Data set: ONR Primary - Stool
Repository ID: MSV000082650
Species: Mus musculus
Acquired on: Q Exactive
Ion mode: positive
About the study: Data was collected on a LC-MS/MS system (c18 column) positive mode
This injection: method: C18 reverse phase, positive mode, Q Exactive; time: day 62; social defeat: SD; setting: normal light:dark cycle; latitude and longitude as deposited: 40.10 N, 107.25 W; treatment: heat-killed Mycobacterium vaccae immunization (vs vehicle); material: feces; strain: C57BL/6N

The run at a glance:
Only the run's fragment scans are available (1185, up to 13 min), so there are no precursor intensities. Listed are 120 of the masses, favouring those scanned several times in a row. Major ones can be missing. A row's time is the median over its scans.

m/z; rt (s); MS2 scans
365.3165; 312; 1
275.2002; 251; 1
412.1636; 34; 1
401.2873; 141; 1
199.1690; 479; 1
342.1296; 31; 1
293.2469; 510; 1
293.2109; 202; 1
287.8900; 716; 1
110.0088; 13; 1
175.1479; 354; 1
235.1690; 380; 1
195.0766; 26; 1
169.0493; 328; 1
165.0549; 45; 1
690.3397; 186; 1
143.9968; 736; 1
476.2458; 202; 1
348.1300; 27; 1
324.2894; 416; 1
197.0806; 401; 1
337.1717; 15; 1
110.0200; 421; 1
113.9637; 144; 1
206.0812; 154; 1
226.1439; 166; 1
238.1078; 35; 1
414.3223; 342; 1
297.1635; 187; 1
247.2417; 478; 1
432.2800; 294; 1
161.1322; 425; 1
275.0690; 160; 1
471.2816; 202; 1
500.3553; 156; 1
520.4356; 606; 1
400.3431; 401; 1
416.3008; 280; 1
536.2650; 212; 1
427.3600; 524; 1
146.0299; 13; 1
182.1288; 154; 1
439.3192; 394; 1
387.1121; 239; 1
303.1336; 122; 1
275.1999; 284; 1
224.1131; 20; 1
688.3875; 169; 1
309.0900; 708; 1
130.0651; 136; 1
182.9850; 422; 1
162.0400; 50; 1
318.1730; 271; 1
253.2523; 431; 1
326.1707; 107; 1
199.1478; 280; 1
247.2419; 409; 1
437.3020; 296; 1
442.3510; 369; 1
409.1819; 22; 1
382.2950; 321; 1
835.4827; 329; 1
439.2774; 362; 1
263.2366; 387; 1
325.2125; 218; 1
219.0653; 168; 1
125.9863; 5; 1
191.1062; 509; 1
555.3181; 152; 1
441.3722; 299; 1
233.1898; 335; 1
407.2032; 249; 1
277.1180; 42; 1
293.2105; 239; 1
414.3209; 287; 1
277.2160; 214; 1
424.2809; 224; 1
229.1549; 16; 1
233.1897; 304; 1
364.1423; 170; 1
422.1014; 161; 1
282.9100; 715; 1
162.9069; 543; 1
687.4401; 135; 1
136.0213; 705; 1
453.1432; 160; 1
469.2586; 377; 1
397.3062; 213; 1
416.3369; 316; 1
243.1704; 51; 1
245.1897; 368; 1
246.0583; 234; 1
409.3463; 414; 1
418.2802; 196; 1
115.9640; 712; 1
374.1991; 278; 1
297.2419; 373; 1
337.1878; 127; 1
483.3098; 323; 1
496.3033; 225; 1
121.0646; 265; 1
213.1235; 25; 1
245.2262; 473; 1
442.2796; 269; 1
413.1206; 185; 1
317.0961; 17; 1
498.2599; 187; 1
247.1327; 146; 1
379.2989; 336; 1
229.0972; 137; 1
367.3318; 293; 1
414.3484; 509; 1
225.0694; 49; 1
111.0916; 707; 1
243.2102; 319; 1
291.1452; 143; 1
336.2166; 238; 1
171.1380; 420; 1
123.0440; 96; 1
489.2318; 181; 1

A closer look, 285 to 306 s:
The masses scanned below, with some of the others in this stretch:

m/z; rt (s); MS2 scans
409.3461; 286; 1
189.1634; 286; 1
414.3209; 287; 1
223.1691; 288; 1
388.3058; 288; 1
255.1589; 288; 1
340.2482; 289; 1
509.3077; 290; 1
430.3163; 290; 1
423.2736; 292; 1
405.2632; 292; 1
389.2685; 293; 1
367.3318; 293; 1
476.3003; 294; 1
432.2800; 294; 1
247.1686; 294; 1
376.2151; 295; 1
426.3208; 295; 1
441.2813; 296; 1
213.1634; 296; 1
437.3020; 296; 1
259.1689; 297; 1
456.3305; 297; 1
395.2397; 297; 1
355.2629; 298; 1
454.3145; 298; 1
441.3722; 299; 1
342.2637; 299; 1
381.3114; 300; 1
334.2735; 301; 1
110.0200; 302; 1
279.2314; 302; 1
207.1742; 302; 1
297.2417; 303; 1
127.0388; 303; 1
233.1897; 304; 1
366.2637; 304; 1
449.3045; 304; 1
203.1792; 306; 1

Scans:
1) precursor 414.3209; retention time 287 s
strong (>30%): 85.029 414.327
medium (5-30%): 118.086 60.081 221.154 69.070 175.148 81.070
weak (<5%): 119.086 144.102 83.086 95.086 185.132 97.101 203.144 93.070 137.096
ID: Lipid: CAR 16:1;O (C23H43NO5, [M+H]+). Only the carbons, unsaturation and extra oxygens of the chain are known.
Assigned peaks: 60.081 C3H10N+; 69.070 C5H9+; 81.070 C6H9+; 83.086 C6H11+; 85.029 C4H5O2+; 118.086 C5H12NO2+; 119.086 C9H11+; 144.102 C7H14NO2+; 175.148 C13H19+; 221.154 C14H21O2+

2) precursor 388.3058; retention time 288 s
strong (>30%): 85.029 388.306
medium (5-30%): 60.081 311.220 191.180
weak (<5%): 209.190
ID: acylcarnitine; CAR 14:0;O; C21H41NO5; [M+H]+.
Assigned peaks: 60.081 C3H10N+; 85.029 C4H5O2+; 191.180 C14H23+; 388.306 precursor

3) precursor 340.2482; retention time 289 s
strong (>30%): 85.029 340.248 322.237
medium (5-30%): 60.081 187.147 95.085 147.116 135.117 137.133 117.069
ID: Composition C19H34NO4+; not identified further. Confidence 1.00.
Assigned peaks: 60.081 C3H10N+; 85.029 C4H5O2+; 95.085 C7H11+; 117.069 C9H9+; 135.117 C10H15+; 137.133 C10H17+; 147.116 C11H15+; 322.237 C19H32NO3+ loss of H2O; 340.248 precursor

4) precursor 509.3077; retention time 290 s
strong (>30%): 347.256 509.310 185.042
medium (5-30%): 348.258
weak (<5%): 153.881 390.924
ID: Ion C26H46NaO8+, likely [M+Na]+ of C26H46O8; structure open. Confidence 0.97.
Assigned peaks: 185.042 C6H10NaO5+; 347.256 C20H36NaO3+; 509.310 precursor

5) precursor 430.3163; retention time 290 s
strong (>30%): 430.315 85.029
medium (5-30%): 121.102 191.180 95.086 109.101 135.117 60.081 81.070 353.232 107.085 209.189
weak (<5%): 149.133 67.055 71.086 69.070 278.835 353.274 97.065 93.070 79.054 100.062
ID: CAR 16:1;O2, C23H43NO6, [M+H]+; acylcarnitine by its class-specific fragments. The places of the oxygens and of any double bond are not determined.
Assigned peaks: 60.081 C3H10N+; 67.055 C5H7+; 69.070 C5H9+; 71.086 C5H11+; 79.054 C6H7+; 81.070 C6H9+; 85.029 C4H5O2+; 93.070 C7H9+; 95.086 C7H11+; 97.065 C6H9O+; 107.085 C8H11+; 109.101 C8H13+; 121.102 C9H13+; 135.117 C10H15+; 149.133 C11H17+; 191.180 C14H23+; 209.189 C14H25O+; 353.232 C20H33O5+; 430.315 precursor

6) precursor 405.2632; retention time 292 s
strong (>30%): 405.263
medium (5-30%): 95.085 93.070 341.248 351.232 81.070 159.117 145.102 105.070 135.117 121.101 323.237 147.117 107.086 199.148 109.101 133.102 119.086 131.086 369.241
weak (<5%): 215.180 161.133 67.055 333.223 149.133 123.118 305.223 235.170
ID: Composition C24H37O5+; not identified further. Confidence 1.00.
Assigned peaks: 67.055 C5H7+; 81.070 C6H9+; 93.070 C7H9+; 95.085 C7H11+; 105.070 C8H9+; 107.086 C8H11+; 109.101 C8H13+; 119.086 C9H11+; 121.101 C9H13+; 131.086 C10H11+; 133.102 C10H13+; 135.117 C10H15+; 145.102 C11H13+; 147.117 C11H15+; 149.133 C11H17+; 159.117 C12H15+; 161.133 C12H17+; 199.148 C15H19+; 215.180 C16H23+; 235.170 C15H23O2+; 323.237 C23H31O+; 341.248 C23H33O2+ loss of CH2O2 + H2O; 351.232 C24H31O2+ loss of 3 H2O; 405.263 precursor

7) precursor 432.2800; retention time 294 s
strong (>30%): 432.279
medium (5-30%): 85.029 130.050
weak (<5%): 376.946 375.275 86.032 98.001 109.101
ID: Low-mass fragments fit 130.050 C5H8NO3+, 109.101 C8H13+, 85.029 C4H5O2+.

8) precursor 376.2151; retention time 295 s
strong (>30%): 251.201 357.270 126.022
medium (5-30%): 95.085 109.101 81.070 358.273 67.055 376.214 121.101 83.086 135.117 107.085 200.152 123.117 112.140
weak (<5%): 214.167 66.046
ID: Low-mass fragments fit 135.117 C10H15+, 123.117 C9H15+, 121.101 C9H13+, 109.101 C8H13+, 107.085 C8H11+, 95.085 C7H11+, 83.086 C6H11+, 81.070 C6H9+, 67.055 C5H7+.

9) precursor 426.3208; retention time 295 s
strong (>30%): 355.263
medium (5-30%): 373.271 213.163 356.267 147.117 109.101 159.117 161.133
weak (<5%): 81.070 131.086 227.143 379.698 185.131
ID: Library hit: cholic acid; C24H40O5; [M+NH4]+; C1CC(C(C)CCC(=O)O)C2(C)C(O)CC3C(C(O)CC4CC(O)CCC43C)C12.
Assigned peaks: 147.117 C11H15+; 159.117 C12H15+; 161.133 C12H17+; 213.163 C16H21+; 227.143 C16H19O+; 355.263 C24H35O2+

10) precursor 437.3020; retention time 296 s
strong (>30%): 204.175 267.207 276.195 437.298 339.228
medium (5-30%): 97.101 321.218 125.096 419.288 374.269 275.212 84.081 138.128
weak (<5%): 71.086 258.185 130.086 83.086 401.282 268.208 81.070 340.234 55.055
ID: Ion formula probably C24H41N2O5+. Confidence 0.64.
Assigned peaks: 71.086 C5H11+; 84.081 C5H10N+; 97.101 C7H13+; 125.096 C8H13O+; 130.086 C6H12NO2+; 138.128 C9H16N+; 204.175 C14H22N+; 258.185 C17H24NO+; 267.207 C15H27N2O2+; 275.212 C17H27N2O+; 276.195 C17H26NO2+; 321.218 C18H29N2O3+; 339.228 C18H31N2O4+ loss of C6H10O; 374.269 C23H36NO3+ loss of CH5NO2; 437.298 precursor

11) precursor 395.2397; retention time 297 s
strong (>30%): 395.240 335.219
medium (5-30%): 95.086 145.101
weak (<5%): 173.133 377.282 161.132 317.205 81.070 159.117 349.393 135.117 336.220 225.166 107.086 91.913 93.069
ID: Ion C20H36NaO6+, likely [M+Na]+ of C20H36O6; structure open. Confidence 0.95.
Assigned peaks: 81.070 C6H9+; 95.086 C7H11+; 145.101 C11H13+; 159.117 C12H15+; 161.132 C12H17+; 173.133 C13H17+; 335.219 C18H32NaO4+ loss of C2H4O2; 395.240 precursor

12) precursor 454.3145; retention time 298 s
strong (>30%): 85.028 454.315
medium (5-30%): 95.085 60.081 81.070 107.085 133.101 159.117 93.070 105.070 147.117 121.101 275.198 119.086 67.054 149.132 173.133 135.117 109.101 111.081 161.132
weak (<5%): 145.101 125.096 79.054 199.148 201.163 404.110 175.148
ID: [M+H]+ of CAR 18:3;O2, C25H43NO6 (rule-based lipid annotation).
Assigned peaks: 60.081 C3H10N+; 67.054 C5H7+; 79.054 C6H7+; 81.070 C6H9+; 85.028 C4H5O2+; 93.070 C7H9+; 95.085 C7H11+; 105.070 C8H9+; 107.085 C8H11+; 109.101 C8H13+; 111.081 C7H11O+; 119.086 C9H11+; 121.101 C9H13+; 125.096 C8H13O+; 133.101 C10H13+; 135.117 C10H15+; 145.101 C11H13+; 147.117 C11H15+; 149.132 C11H17+; 159.117 C12H15+; 161.132 C12H17+; 173.133 C13H17+; 199.148 C15H19+; 201.163 C15H21+; 454.315 precursor

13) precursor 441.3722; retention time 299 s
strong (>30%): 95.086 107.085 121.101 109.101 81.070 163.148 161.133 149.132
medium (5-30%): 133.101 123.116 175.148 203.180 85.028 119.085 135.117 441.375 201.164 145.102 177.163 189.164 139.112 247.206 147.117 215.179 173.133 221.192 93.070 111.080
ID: Ion C30H49O2+, likely [M+H]+ of C30H48O2; structure open. Confidence 0.79.
Assigned peaks: 81.070 C6H9+; 85.028 C4H5O2+; 93.070 C7H9+; 95.086 C7H11+; 107.085 C8H11+; 109.101 C8H13+; 111.080 C7H11O+; 119.085 C9H11+; 121.101 C9H13+; 123.116 C9H15+; 133.101 C10H13+; 135.117 C10H15+; 139.112 C9H15O+; 147.117 C11H15+; 149.132 C11H17+; 161.133 C12H17+; 163.148 C12H19+; 173.133 C13H17+; 175.148 C13H19+; 177.163 C13H21+; 189.164 C14H21+; 201.164 C15H21+; 203.180 C15H23+; 215.179 C16H23+; 247.206 C17H27O+; 441.375 precursor
Possible structures (probability): Soyaspongenol C, CC1(C)C=CC2(C)CCC3(C)C(=CCC4C5(C)CCC(O)C(C)(CO)C5CCC43C)C2C1 as [M+H]+ (14%); soyasapogenol B, CC1(C)CC(O)C2(C)CCC3(C)C(=CCC4C5(C)CCC(O)C(C)(CO)C5CCC43C)C2C1 as [M+H-H2O]+ (8%); CC1C(=O)CCC2C1(C)CCC1C2(C)CCC2(C)C3CC(C)(CO)CCC3(CO)CCC12C as [M+H-H2O]+ (3%); something else (75%)

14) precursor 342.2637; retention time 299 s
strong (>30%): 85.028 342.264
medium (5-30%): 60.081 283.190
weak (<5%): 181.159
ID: Fragments are those of a acylcarnitine. Mass fits CAR 12:1, C19H35NO4, as [M+H]+.
Assigned peaks: 60.081 C3H10N+; 85.028 C4H5O2+; 283.190 C16H27O4+ loss of C3H9N; 342.264 precursor

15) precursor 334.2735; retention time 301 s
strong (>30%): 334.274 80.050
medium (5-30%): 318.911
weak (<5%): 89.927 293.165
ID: Composition C21H36NO2+; not identified further. Confidence 0.98.
Assigned peaks: 80.050 C5H6N+; 334.274 precursor

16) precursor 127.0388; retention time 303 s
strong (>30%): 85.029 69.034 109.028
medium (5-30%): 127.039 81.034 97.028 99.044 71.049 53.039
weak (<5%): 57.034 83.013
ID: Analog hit: Monomethyl glutaric acid | COC(=O)CCCC(=O)O | [M+H-H2O]+ | delta -2.0157 | -H2. That gives C6H7O3+. The link is tentative.
Assigned peaks: 53.039 C4H5+ loss of C2H2O3; 57.034 C3H5O+ loss of C3H2O2; 69.034 C4H5O+ loss of C2H2O2; 71.049 C4H7O+ loss of C2O2; 81.034 C5H5O+ loss of CH2O2; 83.013 C4H3O2+ loss of C2H4O; 85.029 C4H5O2+ loss of C2H2O; 97.028 C5H5O2+ loss of CH2O; 99.044 C5H7O2+ loss of CO; 109.028 C6H5O2+ loss of H2O; 127.039 precursor

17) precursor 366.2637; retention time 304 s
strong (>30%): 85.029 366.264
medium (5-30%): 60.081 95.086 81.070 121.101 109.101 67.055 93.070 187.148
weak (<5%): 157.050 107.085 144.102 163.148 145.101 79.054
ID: Composition C21H36NO4+; not identified further. Confidence 1.00.
Assigned peaks: 60.081 C3H10N+; 67.055 C5H7+; 81.070 C6H9+; 85.029 C4H5O2+; 93.070 C7H9+; 95.086 C7H11+; 107.085 C8H11+; 109.101 C8H13+; 121.101 C9H13+; 144.102 C7H14NO2+; 157.050 C7H9O4+; 187.148 C14H19+; 366.264 precursor

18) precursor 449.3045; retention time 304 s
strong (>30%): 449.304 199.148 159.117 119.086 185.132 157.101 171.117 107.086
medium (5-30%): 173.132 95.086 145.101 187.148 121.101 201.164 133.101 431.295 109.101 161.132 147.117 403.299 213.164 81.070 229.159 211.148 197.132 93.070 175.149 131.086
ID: Composition C30H41O3+; not identified further. Confidence 1.00.
Assigned peaks: 81.070 C6H9+; 93.070 C7H9+; 95.086 C7H11+; 107.086 C8H11+; 109.101 C8H13+; 119.086 C9H11+; 121.101 C9H13+; 131.086 C10H11+; 133.101 C10H13+; 145.101 C11H13+; 147.117 C11H15+; 157.101 C12H13+; 159.117 C12H15+; 161.132 C12H17+; 171.117 C13H15+; 173.132 C13H17+; 175.149 C13H19+; 185.132 C14H17+; 187.148 C14H19+; 197.132 C15H17+; 199.148 C15H19+; 201.164 C15H21+; 211.148 C16H19+; 213.164 C16H21+; 229.159 C16H21O+; 403.299 C29H39O+ loss of CH2O2; 431.295 C30H39O2+ loss of H2O; 449.304 precursor

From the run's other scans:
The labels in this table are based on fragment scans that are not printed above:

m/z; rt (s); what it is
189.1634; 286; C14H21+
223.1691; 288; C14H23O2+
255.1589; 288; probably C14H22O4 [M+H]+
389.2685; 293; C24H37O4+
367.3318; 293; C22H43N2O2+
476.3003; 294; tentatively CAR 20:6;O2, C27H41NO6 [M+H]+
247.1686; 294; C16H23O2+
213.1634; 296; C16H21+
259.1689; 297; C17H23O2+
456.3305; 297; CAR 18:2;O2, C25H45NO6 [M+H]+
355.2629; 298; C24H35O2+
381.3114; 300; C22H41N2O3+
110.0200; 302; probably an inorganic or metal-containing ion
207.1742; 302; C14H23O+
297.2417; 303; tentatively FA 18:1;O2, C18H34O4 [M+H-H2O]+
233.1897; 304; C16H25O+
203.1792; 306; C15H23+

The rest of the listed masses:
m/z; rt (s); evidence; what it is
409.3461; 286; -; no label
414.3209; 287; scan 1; CAR 16:1;O, C23H43NO5 [M+H]+
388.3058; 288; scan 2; CAR 14:0;O, C21H41NO5 [M+H]+
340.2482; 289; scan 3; C19H34NO4+
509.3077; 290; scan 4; probably C26H46O8 [M+Na]+
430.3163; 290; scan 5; CAR 16:1;O2, C23H43NO6 [M+H]+
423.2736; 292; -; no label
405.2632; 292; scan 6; C24H37O5+
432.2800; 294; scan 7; no label
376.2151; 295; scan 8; no label
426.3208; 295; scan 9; putatively cholic acid, C24H40O5 [M+NH4]+
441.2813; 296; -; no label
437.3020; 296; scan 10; tentatively C24H41N2O5+
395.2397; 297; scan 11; probably C20H36O6 [M+Na]+
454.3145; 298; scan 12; CAR 18:3;O2, C25H43NO6 [M+H]+
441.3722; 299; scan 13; probably C30H48O2 [M+H]+
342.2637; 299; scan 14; CAR 12:1, C19H35NO4 [M+H]+
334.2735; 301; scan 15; C21H36NO2+
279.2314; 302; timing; probably [M+H-2H2O]+ of the molecule that gives 297.2417 (tentatively FA 18:1;O2)
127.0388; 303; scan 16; C6H7O3+
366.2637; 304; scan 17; C21H36NO4+
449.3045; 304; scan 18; C30H41O3+

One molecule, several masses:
- At 303 s, 2 masses probably come from one molecule, tentatively FA 18:1;O2 (C18H34O4): 297.2417 [M+H-H2O]+ and 279.2314 [M+H-2H2O]+.